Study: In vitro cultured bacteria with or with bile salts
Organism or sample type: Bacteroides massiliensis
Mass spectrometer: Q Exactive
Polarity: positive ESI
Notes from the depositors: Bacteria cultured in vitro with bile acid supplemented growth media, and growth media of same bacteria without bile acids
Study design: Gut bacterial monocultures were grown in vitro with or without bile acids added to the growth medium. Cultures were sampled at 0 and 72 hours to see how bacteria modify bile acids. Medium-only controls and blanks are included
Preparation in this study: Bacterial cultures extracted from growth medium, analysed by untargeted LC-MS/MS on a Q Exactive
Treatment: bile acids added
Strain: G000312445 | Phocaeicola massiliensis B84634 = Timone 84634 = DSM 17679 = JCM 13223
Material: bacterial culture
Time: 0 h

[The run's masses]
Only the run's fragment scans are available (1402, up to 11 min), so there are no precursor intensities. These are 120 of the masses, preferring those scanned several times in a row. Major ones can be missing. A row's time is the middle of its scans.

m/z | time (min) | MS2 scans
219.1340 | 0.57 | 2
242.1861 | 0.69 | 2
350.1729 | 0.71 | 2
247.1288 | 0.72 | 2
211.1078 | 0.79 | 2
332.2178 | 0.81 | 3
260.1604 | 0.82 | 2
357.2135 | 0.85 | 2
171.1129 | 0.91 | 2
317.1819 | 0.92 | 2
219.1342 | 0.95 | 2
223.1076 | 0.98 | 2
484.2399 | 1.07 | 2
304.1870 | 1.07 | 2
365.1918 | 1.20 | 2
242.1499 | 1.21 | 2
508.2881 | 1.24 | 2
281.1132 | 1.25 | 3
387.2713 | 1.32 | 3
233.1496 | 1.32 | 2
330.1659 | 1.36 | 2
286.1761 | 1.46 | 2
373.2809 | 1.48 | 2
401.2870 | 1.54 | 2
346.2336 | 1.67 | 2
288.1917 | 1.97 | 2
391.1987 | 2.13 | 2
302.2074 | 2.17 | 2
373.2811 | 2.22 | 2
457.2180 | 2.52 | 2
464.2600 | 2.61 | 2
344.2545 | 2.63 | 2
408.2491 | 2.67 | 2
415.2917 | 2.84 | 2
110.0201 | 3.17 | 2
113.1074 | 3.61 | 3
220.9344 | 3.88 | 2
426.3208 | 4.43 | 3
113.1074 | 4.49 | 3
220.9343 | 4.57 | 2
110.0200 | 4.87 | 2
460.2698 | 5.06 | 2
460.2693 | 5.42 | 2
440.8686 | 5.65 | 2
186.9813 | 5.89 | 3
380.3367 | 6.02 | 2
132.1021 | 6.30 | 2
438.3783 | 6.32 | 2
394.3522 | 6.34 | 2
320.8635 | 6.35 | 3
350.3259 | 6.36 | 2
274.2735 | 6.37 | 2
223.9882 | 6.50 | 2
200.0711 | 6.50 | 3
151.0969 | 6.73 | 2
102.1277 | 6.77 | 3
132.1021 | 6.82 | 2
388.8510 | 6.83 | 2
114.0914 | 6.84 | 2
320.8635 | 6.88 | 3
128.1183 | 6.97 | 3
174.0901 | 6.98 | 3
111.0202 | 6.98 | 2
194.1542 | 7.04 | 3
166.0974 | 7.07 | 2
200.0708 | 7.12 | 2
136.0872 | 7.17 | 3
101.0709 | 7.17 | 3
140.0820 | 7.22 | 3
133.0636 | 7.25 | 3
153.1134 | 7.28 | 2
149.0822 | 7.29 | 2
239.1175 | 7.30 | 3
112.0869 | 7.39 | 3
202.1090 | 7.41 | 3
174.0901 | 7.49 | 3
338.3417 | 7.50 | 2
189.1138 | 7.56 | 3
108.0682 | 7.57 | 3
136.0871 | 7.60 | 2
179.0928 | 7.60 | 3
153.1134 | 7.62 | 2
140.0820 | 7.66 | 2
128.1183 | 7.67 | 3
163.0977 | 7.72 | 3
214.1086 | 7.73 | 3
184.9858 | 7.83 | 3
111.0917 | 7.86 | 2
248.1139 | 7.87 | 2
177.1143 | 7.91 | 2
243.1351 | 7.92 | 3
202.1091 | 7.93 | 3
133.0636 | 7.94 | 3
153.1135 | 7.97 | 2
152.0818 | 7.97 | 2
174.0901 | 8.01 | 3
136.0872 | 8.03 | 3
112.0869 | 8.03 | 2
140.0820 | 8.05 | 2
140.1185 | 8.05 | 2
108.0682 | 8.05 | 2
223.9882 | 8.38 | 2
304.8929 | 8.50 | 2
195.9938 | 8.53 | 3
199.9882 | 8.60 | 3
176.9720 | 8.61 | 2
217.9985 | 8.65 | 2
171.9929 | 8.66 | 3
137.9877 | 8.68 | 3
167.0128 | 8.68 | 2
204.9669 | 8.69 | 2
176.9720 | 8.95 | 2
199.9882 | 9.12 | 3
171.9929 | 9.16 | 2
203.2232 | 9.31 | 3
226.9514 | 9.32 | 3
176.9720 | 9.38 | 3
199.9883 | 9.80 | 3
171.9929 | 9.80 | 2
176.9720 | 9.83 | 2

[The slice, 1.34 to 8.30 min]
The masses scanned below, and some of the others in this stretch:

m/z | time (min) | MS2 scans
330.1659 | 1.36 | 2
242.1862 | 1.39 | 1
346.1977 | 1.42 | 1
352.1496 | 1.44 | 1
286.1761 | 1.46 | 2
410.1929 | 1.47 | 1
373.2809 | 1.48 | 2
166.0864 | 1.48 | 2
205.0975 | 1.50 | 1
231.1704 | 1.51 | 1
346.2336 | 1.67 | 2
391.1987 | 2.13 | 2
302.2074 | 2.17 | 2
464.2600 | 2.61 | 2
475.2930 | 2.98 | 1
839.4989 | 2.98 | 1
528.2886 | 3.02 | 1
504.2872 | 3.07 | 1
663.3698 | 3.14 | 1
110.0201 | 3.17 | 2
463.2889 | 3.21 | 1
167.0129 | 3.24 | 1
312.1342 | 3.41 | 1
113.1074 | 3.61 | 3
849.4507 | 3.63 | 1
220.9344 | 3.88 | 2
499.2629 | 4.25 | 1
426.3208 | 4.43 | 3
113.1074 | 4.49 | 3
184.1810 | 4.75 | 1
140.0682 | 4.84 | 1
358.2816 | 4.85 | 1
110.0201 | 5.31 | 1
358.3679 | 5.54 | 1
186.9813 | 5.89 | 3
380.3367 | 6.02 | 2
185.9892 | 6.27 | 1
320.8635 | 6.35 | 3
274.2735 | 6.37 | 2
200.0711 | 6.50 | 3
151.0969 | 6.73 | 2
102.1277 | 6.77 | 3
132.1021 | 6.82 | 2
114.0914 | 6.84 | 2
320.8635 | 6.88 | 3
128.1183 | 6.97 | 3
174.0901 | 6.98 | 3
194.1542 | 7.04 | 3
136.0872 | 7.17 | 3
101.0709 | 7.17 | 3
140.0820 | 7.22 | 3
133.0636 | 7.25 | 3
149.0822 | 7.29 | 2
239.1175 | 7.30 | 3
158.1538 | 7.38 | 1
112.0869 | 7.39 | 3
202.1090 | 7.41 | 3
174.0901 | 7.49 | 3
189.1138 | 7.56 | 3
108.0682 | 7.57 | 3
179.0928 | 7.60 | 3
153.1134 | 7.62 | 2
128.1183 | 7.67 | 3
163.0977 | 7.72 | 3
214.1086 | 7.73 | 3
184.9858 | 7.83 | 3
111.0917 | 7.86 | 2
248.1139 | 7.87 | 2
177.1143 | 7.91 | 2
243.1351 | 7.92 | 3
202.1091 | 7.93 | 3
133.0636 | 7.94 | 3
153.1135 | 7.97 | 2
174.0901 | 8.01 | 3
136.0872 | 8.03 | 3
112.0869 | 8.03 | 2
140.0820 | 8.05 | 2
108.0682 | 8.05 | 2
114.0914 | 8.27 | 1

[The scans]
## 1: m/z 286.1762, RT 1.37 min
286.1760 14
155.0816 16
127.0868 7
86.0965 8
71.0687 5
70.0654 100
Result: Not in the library, but it fragments like Pro-ile (CCC(C)C(NC(=O)C1CCCN1)C(=O)O) offset by +57.0215 = +C2H3NO. 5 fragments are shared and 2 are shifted. Likely C13H23N3O4, observed as [M+H]+. The scaffold is a hypothesis.
Fragment ions: 70.0654 C4H8N+ | 86.0965 C5H12N+ | 127.0868 C6H11N2O+ | 286.1760 C13H24N3O4+ (precursor)

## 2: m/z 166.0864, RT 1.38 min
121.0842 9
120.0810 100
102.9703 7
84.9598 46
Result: The ion is C9H12NO2+. May be an in-source fragment.
Fragment ions: 120.0810 C8H10N+ (CH2O2 lost)

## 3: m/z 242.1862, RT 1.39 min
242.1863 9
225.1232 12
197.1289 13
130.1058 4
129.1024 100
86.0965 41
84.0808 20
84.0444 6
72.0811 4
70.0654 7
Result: The ion is C12H24N3O2+. Likely class: Carboxylic acids and derivatives.
Fragment ions: 70.0654 C4H8N+ | 72.0811 C4H10N+ | 84.0444 C4H6NO+ | 84.0808 C5H10N+ | 86.0965 C5H12N+ | 129.1024 C6H13N2O+ | 197.1289 C10H17N2O2+ (C2H7N lost) | 242.1863 C12H24N3O2+ (precursor)

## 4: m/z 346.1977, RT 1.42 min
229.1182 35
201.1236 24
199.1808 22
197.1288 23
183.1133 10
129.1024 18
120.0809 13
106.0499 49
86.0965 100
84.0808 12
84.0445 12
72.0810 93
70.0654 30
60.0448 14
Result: Likely formula C15H27N3O6 ([M+H]+, ion C15H28N3O6+).
Fragment ions: 60.0448 C2H6NO+ | 70.0654 C4H8N+ | 72.0810 C4H10N+ | 84.0445 C4H6NO+ | 84.0808 C5H10N+ | 86.0965 C5H12N+ | 106.0499 C3H8NO3+ | 120.0809 C8H10N+ | 129.1024 C6H13N2O+ | 183.1133 C9H15N2O2+ | 197.1288 C10H17N2O2+ | 199.1808 C11H23N2O+ | 201.1236 C9H17N2O3+ | 229.1182 C10H17N2O4+

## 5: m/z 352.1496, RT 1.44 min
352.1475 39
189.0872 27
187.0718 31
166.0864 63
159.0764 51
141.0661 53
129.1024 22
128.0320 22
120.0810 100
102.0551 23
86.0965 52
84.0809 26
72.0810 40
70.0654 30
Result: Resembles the [M+H]+ spectrum of Glu-Val-Phe (CC(C)C(NC(=O)C(N)CCC(=O)O)C(=O)NC(Cc1ccccc1)C(=O)O, m/z 394.1973); the precursor differs by -C3H6. 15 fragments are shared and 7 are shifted. Ion C16H22N3O6+, neutral C16H21N3O6. The scaffold is a hypothesis.
Fragment ions: 70.0654 C4H8N+ | 72.0810 C4H10N+ | 84.0809 C5H10N+ | 86.0965 C5H12N+ | 102.0551 C4H8NO2+ | 120.0810 C8H10N+ | 129.1024 C6H13N2O+ | 141.0661 C6H9N2O2+ | 159.0764 C6H11N2O3+ | 166.0864 C9H12NO2+ | 187.0718 C7H11N2O4+ | 352.1475 C16H22N3O6+ (precursor)

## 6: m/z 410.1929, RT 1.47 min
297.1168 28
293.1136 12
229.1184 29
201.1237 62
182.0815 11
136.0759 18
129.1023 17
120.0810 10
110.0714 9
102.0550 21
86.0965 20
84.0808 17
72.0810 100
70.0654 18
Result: Likely formula C19H27N3O7 ([M+H]+, ion C19H28N3O7+). Likely class: Polypeptides.
Fragment ions: 70.0654 C4H8N+ | 72.0810 C4H10N+ | 84.0808 C5H10N+ | 86.0965 C5H12N+ | 102.0550 C4H8NO2+ | 110.0714 C5H8N3+ | 120.0810 C8H10N+ | 129.1023 C6H13N2O+ | 136.0759 C8H10NO+ | 182.0815 C9H12NO3+ | 201.1237 C9H17N2O3+ | 229.1184 C10H17N2O4+ | 293.1136 C14H17N2O5+
Ranked candidates for C19H27N3O7 [M+H]+: 48% Val-Glu-Tyr, CC(C)C(N)C(=O)NC(CCC(=O)O)C(=O)NC(Cc1ccc(O)cc1)C(=O)O | 8% Glu-Val-Tyr, CC(C)C(NC(=O)C(N)CCC(=O)O)C(=O)NC(Cc1ccc(O)cc1)C(=O)O | 44% something else

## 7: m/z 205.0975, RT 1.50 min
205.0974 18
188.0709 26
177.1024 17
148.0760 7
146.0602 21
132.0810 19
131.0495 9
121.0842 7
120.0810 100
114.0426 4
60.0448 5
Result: The ion is C11H13N2O2+. Likely class: Carboxylic acids and derivatives.
Fragment ions: 60.0448 C2H6NO+ | 120.0810 C8H10N+ (C3H3NO2 lost) | 131.0495 C9H7O+ (C2H6N2O lost) | 132.0810 C9H10N+ (C2H3NO2 lost) | 146.0602 C9H8NO+ (C2H5NO lost) | 148.0760 C9H10NO+ (C2H3NO lost) | 177.1024 C10H13N2O+ (CO lost) | 188.0709 C11H10NO2+ (NH3 lost) | 205.0974 C11H13N2O2+ (precursor)

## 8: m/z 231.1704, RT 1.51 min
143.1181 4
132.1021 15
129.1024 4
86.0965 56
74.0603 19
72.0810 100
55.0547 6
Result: Likely formula C11H22N2O3 ([M+H]+, ion C11H23N2O3+). Likely class: Carboxylic acids and derivatives.
Fragment ions: 55.0547 C4H7+ | 72.0810 C4H10N+ | 74.0603 C3H8NO+ | 86.0965 C5H12N+ | 129.1024 C6H13N2O+ | 132.1021 C6H14NO2+ (C5H9NO lost) | 143.1181 C7H15N2O+ (C4H8O2 lost)
Ranked candidates for C11H22N2O3 [M+H]+: 8% Valylleucine, CC(C)CC(NC(=O)C(N)C(C)C)C(=O)O | 5% ValylIsoleucine, CCC(C)C(NC(=O)C(N)C(C)C)C(=O)O | 87% something else

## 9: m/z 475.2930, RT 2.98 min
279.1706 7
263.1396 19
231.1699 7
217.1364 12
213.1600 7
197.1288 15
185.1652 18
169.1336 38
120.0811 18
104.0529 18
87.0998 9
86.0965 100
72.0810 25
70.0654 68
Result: Likely formula C25H38N4O5 ([M+H]+, ion C25H39N4O5+). This scan alone may not settle the call.
Fragment ions: 70.0654 C4H8N+ | 72.0810 C4H10N+ | 86.0965 C5H12N+ | 120.0811 C8H10N+ | 169.1336 C9H17N2O+ | 185.1652 C10H21N2O+ | 197.1288 C10H17N2O2+ | 213.1600 C11H21N2O2+ | 231.1699 C11H23N2O3+ | 263.1396 C14H19N2O3+ | 279.1706 C15H23N2O3+
Ranked candidates for C25H38N4O5 [M+H]+: 10% CCC(C)C(NC(=O)C1CCCN1C(=O)C(Cc1ccccc1)NC(=O)C(N)C(C)C)C(=O)O (in silico) | 4% CC(C)CC(NC(=O)C1CCCN1C(=O)C(Cc1ccccc1)NC(=O)C(N)C(C)C)C(=O)O (in silico) | 86% something else

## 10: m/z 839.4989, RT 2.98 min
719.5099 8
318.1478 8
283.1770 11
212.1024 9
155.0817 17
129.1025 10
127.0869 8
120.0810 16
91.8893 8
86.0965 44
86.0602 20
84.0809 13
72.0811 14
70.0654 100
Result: Fragments with one fitting formula: 155.0817 C7H11N2O2+, 129.1025 C6H13N2O+, 127.0869 C6H11N2O+, 120.0810 C8H10N+, 86.0965 C5H12N+, 86.0602 C4H8NO+, 84.0809 C5H10N+, 72.0811 C4H10N+, 70.0654 C4H8N+. Often a marker: 120.0810 (phenylalanine immonium), 86.0965 (leucine or isoleucine immonium), 70.0654 (proline immonium); isomers are possible. Formula: undetermined. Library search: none.

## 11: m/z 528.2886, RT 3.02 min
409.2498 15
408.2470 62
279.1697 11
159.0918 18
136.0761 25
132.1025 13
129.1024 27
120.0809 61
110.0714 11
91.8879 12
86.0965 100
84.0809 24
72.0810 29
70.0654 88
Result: Fragments with one fitting formula: 159.0918 C10H11N2+, 136.0761 C8H10NO+, 132.1025 C6H14NO2+, 129.1024 C6H13N2O+, 120.0809 C8H10N+, 110.0714 C5H8N3+, 86.0965 C5H12N+, 84.0809 C5H10N+, 72.0810 C4H10N+, 70.0654 C4H8N+. Often a marker: 159.0918 (tryptophan immonium), 136.0761 (tyrosine immonium), 120.0809 (phenylalanine immonium); isomers are possible. Formula candidates: C29H42N3O4S+, score 0.13. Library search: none.

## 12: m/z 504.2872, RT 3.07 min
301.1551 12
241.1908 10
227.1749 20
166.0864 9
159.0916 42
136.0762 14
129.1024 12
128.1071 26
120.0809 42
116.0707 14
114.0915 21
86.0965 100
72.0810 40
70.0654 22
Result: Fragments with one fitting formula: 166.0864 C9H12NO2+, 159.0916 C10H11N2+, 136.0762 C8H10NO+, 129.1024 C6H13N2O+, 128.1071 C7H14NO+, 120.0809 C8H10N+, 116.0707 C5H10NO2+, 114.0915 C6H12NO+, 86.0965 C5H12N+, 72.0810 C4H10N+, 70.0654 C4H8N+. Often a marker: 159.0916 (tryptophan immonium), 120.0809 (phenylalanine immonium), 86.0965 (leucine or isoleucine immonium); isomers are possible. Formula: undetermined. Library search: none.

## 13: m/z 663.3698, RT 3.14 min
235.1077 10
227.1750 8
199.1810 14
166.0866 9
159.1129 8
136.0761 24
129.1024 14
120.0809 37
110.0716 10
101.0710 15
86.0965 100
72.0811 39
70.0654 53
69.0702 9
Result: Likely formula C32H50N6O9 ([M+H]+, ion C32H51N6O9+). This scan alone may not settle the call.
Fragment ions: 69.0702 C5H9+ | 70.0654 C4H8N+ | 72.0811 C4H10N+ | 86.0965 C5H12N+ | 101.0710 C4H9N2O+ | 110.0716 C5H8N3+ | 120.0809 C8H10N+ | 129.1024 C6H13N2O+ | 136.0761 C8H10NO+ | 159.1129 C7H15N2O2+ | 166.0866 C9H12NO2+ | 199.1810 C11H23N2O+ | 227.1750 C12H23N2O2+ | 235.1077 C12H15N2O3+

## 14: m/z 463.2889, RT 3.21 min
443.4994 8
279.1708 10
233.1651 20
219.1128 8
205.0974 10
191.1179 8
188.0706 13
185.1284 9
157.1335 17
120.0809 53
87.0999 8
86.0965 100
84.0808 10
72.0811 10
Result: Fragments with one fitting formula: 157.1335 C8H17N2O+, 120.0809 C8H10N+, 86.0965 C5H12N+, 84.0808 C5H10N+, 72.0811 C4H10N+. Often a marker: 120.0809 (phenylalanine immonium), 86.0965 (leucine or isoleucine immonium); isomers are possible. Formula: undetermined. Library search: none.

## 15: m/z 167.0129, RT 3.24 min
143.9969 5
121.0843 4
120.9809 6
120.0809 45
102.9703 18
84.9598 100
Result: Likely calcium adduct ion: CaC5H7N2O2+.

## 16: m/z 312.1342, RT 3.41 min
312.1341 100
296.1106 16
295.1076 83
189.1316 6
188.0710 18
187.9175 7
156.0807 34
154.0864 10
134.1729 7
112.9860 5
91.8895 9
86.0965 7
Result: Likely formula C17H17N3O3 ([M+H]+, ion C17H18N3O3+).
Fragment ions: 86.0965 C5H12N+ | 154.0864 C8H12NO2+ | 156.0807 C11H10N+ | 188.0710 C11H10NO2+ | 295.1076 C17H15N2O3+ (NH3 lost) | 312.1341 C17H18N3O3+ (precursor)

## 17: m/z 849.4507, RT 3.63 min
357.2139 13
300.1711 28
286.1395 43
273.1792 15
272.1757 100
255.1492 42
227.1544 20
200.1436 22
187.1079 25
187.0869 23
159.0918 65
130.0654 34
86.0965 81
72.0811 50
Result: [M+H]+ of C43H60N8O10; a weak lead is CCC(C)C(NC(=O)C(N)Cc1c[nH]c2ccccc12)C(=O)NC(CC(C)C)C(=O)NCC(=O)NC(CC(=O)O)C(=O)NC(C(=O)NC(Cc1ccccc1)C(=O)O)C(C)C or something close to it. Likely class: Polypeptides.
Fragment ions: 72.0811 C4H10N+ | 86.0965 C5H12N+ | 130.0654 C9H8N+ | 159.0918 C10H11N2+ | 187.0869 C11H11N2O+ | 187.1079 C8H15N2O3+ | 200.1436 C14H18N+ | 227.1544 C15H19N2+ | 255.1492 C16H19N2O+ | 272.1757 C16H22N3O+ | 286.1395 C12H20N3O5+ | 300.1711 C17H22N3O2+

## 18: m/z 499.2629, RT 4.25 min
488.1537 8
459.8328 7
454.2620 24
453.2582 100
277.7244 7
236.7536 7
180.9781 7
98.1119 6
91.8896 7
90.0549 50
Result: Mass differences fit CH2O2 to 453.2582. Fragments with one fitting formula: 90.0549 C3H8NO2+. Formula: undetermined. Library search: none.

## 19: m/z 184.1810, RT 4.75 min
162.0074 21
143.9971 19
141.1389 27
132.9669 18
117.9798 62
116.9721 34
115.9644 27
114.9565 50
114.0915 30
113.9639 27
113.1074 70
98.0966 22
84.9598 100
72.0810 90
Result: Tentative composition C10H22N3+. This ion alone may not settle the call. Much of the strong signal is not assigned to this ion.

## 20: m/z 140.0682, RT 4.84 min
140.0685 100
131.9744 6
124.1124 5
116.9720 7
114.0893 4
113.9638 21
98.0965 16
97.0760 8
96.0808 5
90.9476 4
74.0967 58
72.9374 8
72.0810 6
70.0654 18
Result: Fragments with one fitting formula: 72.0810 C4H10N+, 70.0654 C4H8N+. Often a marker: 70.0654 (proline immonium); isomers are possible. Formula: undetermined. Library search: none.

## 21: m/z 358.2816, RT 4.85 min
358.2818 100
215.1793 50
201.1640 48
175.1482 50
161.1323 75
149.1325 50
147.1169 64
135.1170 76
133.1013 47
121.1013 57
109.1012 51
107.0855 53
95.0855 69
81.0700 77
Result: Fragments with one fitting formula: 161.1323 C12H17+, 149.1325 C11H17+, 147.1169 C11H15+, 135.1170 C10H15+, 133.1013 C10H13+, 121.1013 C9H13+, 109.1012 C8H13+, 107.0855 C8H11+, 95.0855 C7H11+, 81.0700 C6H9+. Formula: undetermined. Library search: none.

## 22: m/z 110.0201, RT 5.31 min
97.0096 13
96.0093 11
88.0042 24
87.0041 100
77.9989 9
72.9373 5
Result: Reads as inorganic or metal-containing ion.

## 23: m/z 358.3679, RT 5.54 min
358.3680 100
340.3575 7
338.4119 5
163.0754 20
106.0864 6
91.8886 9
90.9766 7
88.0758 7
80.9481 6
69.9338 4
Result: The ion is C22H48NO2+.

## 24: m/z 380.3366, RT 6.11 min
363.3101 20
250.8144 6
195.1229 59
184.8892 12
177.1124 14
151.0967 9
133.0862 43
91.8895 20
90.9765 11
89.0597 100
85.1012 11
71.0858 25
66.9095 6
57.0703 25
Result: [M+NH4]+ of C20H42O5; probably 3,6,9,12-Tetraoxatetracosan-1-ol, CCCCCCCCCCCCOCCOCCOCCOCCO or a near isomer. Likely class: Organooxygen compounds.
Fragment ions: 57.0703 C4H9+ | 71.0858 C5H11+ | 85.1012 C6H13+ | 151.0967 C6H15O4+ | 195.1229 C8H19O5+ | 363.3101 C20H43O5+ (NH3 lost)

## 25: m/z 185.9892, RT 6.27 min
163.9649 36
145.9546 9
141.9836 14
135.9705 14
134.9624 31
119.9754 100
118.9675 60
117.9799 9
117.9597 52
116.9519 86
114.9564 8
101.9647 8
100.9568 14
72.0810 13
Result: Reads as inorganic or metal-containing ion.

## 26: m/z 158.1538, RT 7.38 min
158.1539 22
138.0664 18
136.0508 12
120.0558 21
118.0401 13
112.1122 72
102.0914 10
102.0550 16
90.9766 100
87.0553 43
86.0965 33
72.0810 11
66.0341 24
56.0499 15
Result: Likely formula C9H19NO ([M+H]+, ion C9H20NO+). Much of the strong signal is not assigned to this ion.

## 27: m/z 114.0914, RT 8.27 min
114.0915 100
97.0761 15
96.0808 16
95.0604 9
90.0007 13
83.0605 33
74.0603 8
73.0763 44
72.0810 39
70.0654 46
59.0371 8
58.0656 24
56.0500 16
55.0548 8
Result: Likely formula C6H11NO ([M+H]+, ion C6H12NO+).
Fragment ions: 55.0548 C4H7+ (C2H5NO lost) | 56.0500 C3H6N+ (C3H6O lost) | 58.0656 C3H8N+ (C3H4O lost) | 70.0654 C4H8N+ (C2H4O lost) | 72.0810 C4H10N+ (C2H2O lost) | 74.0603 C3H8NO+ (C3H4 lost) | 96.0808 C6H10N+ (H2O lost) | 114.0915 C6H12NO+ (precursor)

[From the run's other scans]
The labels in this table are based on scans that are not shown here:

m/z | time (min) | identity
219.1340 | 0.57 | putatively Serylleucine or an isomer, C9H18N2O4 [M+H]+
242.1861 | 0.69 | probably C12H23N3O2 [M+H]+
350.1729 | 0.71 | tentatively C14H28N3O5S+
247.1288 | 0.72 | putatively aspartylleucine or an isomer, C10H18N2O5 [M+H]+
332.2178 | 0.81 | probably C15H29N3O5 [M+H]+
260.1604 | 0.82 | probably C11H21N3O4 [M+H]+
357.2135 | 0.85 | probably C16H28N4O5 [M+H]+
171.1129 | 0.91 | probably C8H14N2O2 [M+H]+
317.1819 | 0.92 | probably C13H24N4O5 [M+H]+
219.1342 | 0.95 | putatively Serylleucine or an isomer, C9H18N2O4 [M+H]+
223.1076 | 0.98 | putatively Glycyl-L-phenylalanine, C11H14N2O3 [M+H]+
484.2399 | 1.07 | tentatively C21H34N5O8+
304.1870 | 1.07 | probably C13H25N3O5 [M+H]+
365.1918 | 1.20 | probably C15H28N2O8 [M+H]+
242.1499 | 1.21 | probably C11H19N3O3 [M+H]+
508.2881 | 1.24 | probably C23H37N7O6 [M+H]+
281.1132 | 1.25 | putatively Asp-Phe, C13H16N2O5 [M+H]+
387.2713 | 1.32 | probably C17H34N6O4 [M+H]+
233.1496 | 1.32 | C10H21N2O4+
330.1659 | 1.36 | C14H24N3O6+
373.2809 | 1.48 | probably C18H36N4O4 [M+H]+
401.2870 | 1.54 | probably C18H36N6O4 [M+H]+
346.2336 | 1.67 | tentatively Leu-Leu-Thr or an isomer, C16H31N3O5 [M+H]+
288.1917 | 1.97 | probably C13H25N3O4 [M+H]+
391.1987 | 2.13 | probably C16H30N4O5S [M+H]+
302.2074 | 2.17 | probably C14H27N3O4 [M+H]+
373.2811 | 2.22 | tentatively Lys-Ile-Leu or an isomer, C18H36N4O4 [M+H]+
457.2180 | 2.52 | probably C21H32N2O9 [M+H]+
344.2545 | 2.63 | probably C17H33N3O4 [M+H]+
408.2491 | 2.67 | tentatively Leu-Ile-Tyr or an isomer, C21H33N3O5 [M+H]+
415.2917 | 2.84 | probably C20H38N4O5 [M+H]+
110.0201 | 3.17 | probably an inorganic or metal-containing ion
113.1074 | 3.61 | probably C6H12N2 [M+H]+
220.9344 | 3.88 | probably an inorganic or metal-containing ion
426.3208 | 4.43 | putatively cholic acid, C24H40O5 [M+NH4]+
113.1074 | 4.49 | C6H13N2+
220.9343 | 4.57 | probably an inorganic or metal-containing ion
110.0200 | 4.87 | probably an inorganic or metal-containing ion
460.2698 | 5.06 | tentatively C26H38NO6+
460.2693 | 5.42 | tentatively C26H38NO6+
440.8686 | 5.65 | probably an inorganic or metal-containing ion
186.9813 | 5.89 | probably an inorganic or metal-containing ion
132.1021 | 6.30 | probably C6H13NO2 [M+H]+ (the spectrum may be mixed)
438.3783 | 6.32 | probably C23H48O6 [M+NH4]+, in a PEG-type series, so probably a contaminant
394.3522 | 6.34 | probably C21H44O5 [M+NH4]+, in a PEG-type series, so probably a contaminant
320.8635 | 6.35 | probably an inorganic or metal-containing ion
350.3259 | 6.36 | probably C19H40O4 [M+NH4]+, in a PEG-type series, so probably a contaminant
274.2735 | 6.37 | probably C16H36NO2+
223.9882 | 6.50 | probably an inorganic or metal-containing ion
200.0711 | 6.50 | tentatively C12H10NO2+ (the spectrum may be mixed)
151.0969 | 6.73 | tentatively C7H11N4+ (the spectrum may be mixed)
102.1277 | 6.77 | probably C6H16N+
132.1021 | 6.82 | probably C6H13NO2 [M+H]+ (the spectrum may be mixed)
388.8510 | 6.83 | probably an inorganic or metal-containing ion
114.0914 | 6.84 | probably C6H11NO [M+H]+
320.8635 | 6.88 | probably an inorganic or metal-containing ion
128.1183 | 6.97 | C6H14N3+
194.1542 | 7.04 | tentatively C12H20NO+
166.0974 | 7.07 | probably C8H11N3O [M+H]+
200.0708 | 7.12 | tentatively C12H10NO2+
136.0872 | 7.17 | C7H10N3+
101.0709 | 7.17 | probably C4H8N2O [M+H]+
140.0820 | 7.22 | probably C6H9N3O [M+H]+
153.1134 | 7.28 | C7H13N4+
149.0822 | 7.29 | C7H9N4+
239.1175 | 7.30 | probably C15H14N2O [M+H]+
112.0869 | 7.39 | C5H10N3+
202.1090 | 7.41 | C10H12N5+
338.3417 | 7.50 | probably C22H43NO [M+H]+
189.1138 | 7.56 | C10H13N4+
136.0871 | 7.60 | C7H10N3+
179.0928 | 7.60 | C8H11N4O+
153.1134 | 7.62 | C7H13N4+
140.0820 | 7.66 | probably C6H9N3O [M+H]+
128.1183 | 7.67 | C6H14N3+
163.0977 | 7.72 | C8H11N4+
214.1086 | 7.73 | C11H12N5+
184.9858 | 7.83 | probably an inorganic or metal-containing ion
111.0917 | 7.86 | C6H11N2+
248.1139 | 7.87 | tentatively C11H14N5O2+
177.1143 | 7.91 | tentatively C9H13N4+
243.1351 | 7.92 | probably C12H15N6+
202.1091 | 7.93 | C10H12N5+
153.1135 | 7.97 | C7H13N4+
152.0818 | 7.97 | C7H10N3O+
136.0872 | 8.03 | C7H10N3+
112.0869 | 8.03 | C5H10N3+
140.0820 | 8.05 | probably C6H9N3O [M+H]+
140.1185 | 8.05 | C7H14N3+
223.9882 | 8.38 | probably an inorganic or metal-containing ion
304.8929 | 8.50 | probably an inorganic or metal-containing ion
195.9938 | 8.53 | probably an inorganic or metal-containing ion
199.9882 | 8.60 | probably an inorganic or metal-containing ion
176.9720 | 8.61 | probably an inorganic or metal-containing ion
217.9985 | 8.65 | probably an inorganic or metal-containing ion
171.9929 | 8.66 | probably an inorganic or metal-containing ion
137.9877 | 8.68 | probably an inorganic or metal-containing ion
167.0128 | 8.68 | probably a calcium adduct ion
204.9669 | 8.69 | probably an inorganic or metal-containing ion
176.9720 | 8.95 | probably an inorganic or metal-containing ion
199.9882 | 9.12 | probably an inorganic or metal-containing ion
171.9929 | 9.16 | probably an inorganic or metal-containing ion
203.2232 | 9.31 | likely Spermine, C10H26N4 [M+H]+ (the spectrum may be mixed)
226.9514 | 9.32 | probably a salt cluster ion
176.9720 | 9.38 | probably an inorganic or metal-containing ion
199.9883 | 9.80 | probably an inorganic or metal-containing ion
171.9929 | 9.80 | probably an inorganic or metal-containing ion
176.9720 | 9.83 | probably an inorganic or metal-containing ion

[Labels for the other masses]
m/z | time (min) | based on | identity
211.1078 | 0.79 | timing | probably [M+H-2H2O]+ of the molecule that gives 247.1288 (putatively aspartylleucine or an isomer)
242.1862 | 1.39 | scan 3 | C12H24N3O2+
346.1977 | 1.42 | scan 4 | probably C15H27N3O6 [M+H]+
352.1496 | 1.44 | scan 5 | probably C16H21N3O6 [M+H]+
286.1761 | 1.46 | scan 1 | probably C13H23N3O4 [M+H]+
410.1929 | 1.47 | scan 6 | probably C19H27N3O7 [M+H]+
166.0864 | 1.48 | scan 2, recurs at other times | C9H12NO2+ (perhaps background, or a peak's tail)
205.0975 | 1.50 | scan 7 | C11H13N2O2+
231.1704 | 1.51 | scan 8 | probably C11H22N2O3 [M+H]+
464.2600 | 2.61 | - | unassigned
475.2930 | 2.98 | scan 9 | probably C25H38N4O5 [M+H]+
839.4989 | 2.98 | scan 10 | unassigned
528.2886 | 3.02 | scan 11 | unassigned
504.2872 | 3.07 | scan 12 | unassigned
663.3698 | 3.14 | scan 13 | probably C32H50N6O9 [M+H]+
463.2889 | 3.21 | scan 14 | unassigned
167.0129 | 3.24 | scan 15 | probably a calcium adduct ion
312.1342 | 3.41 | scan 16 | probably C17H17N3O3 [M+H]+
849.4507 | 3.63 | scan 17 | tentatively CCC(C)C(NC(=O)C(N)Cc1c[nH]c2ccccc12)C(=O)NC(CC(C)C)C(=O)NCC(=O)NC(CC(=O)O)C(=O)NC(C(=O)NC(Cc1ccccc1)C(=O)O)C(C)C or an isomer, C43H60N8O10 [M+H]+
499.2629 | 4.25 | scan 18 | unassigned
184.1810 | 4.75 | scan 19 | tentatively C10H22N3+ (the spectrum may be mixed)
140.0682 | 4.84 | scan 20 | unassigned
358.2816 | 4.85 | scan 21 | unassigned
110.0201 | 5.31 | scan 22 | probably an inorganic or metal-containing ion
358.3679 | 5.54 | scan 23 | probably C22H48NO2+
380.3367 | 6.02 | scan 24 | likely 3,6,9,12-Tetraoxatetracosan-1-ol or an isomer, C20H42O5 [M+NH4]+, usually a lab contaminant
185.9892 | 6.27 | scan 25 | probably an inorganic or metal-containing ion
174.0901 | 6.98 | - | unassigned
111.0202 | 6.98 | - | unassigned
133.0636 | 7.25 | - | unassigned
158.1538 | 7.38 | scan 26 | probably C9H19NO [M+H]+ (the spectrum may be mixed)
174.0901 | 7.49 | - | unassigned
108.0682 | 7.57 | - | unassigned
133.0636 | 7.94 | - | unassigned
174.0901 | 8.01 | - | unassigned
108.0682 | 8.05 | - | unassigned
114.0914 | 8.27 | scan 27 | probably C6H11NO [M+H]+

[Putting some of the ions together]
- At 0.72 min, 2 masses probably come from one molecule, putatively aspartylleucine or an isomer (C10H18N2O5): 247.1288 [M+H]+ and 211.1078 [M+H-2H2O]+.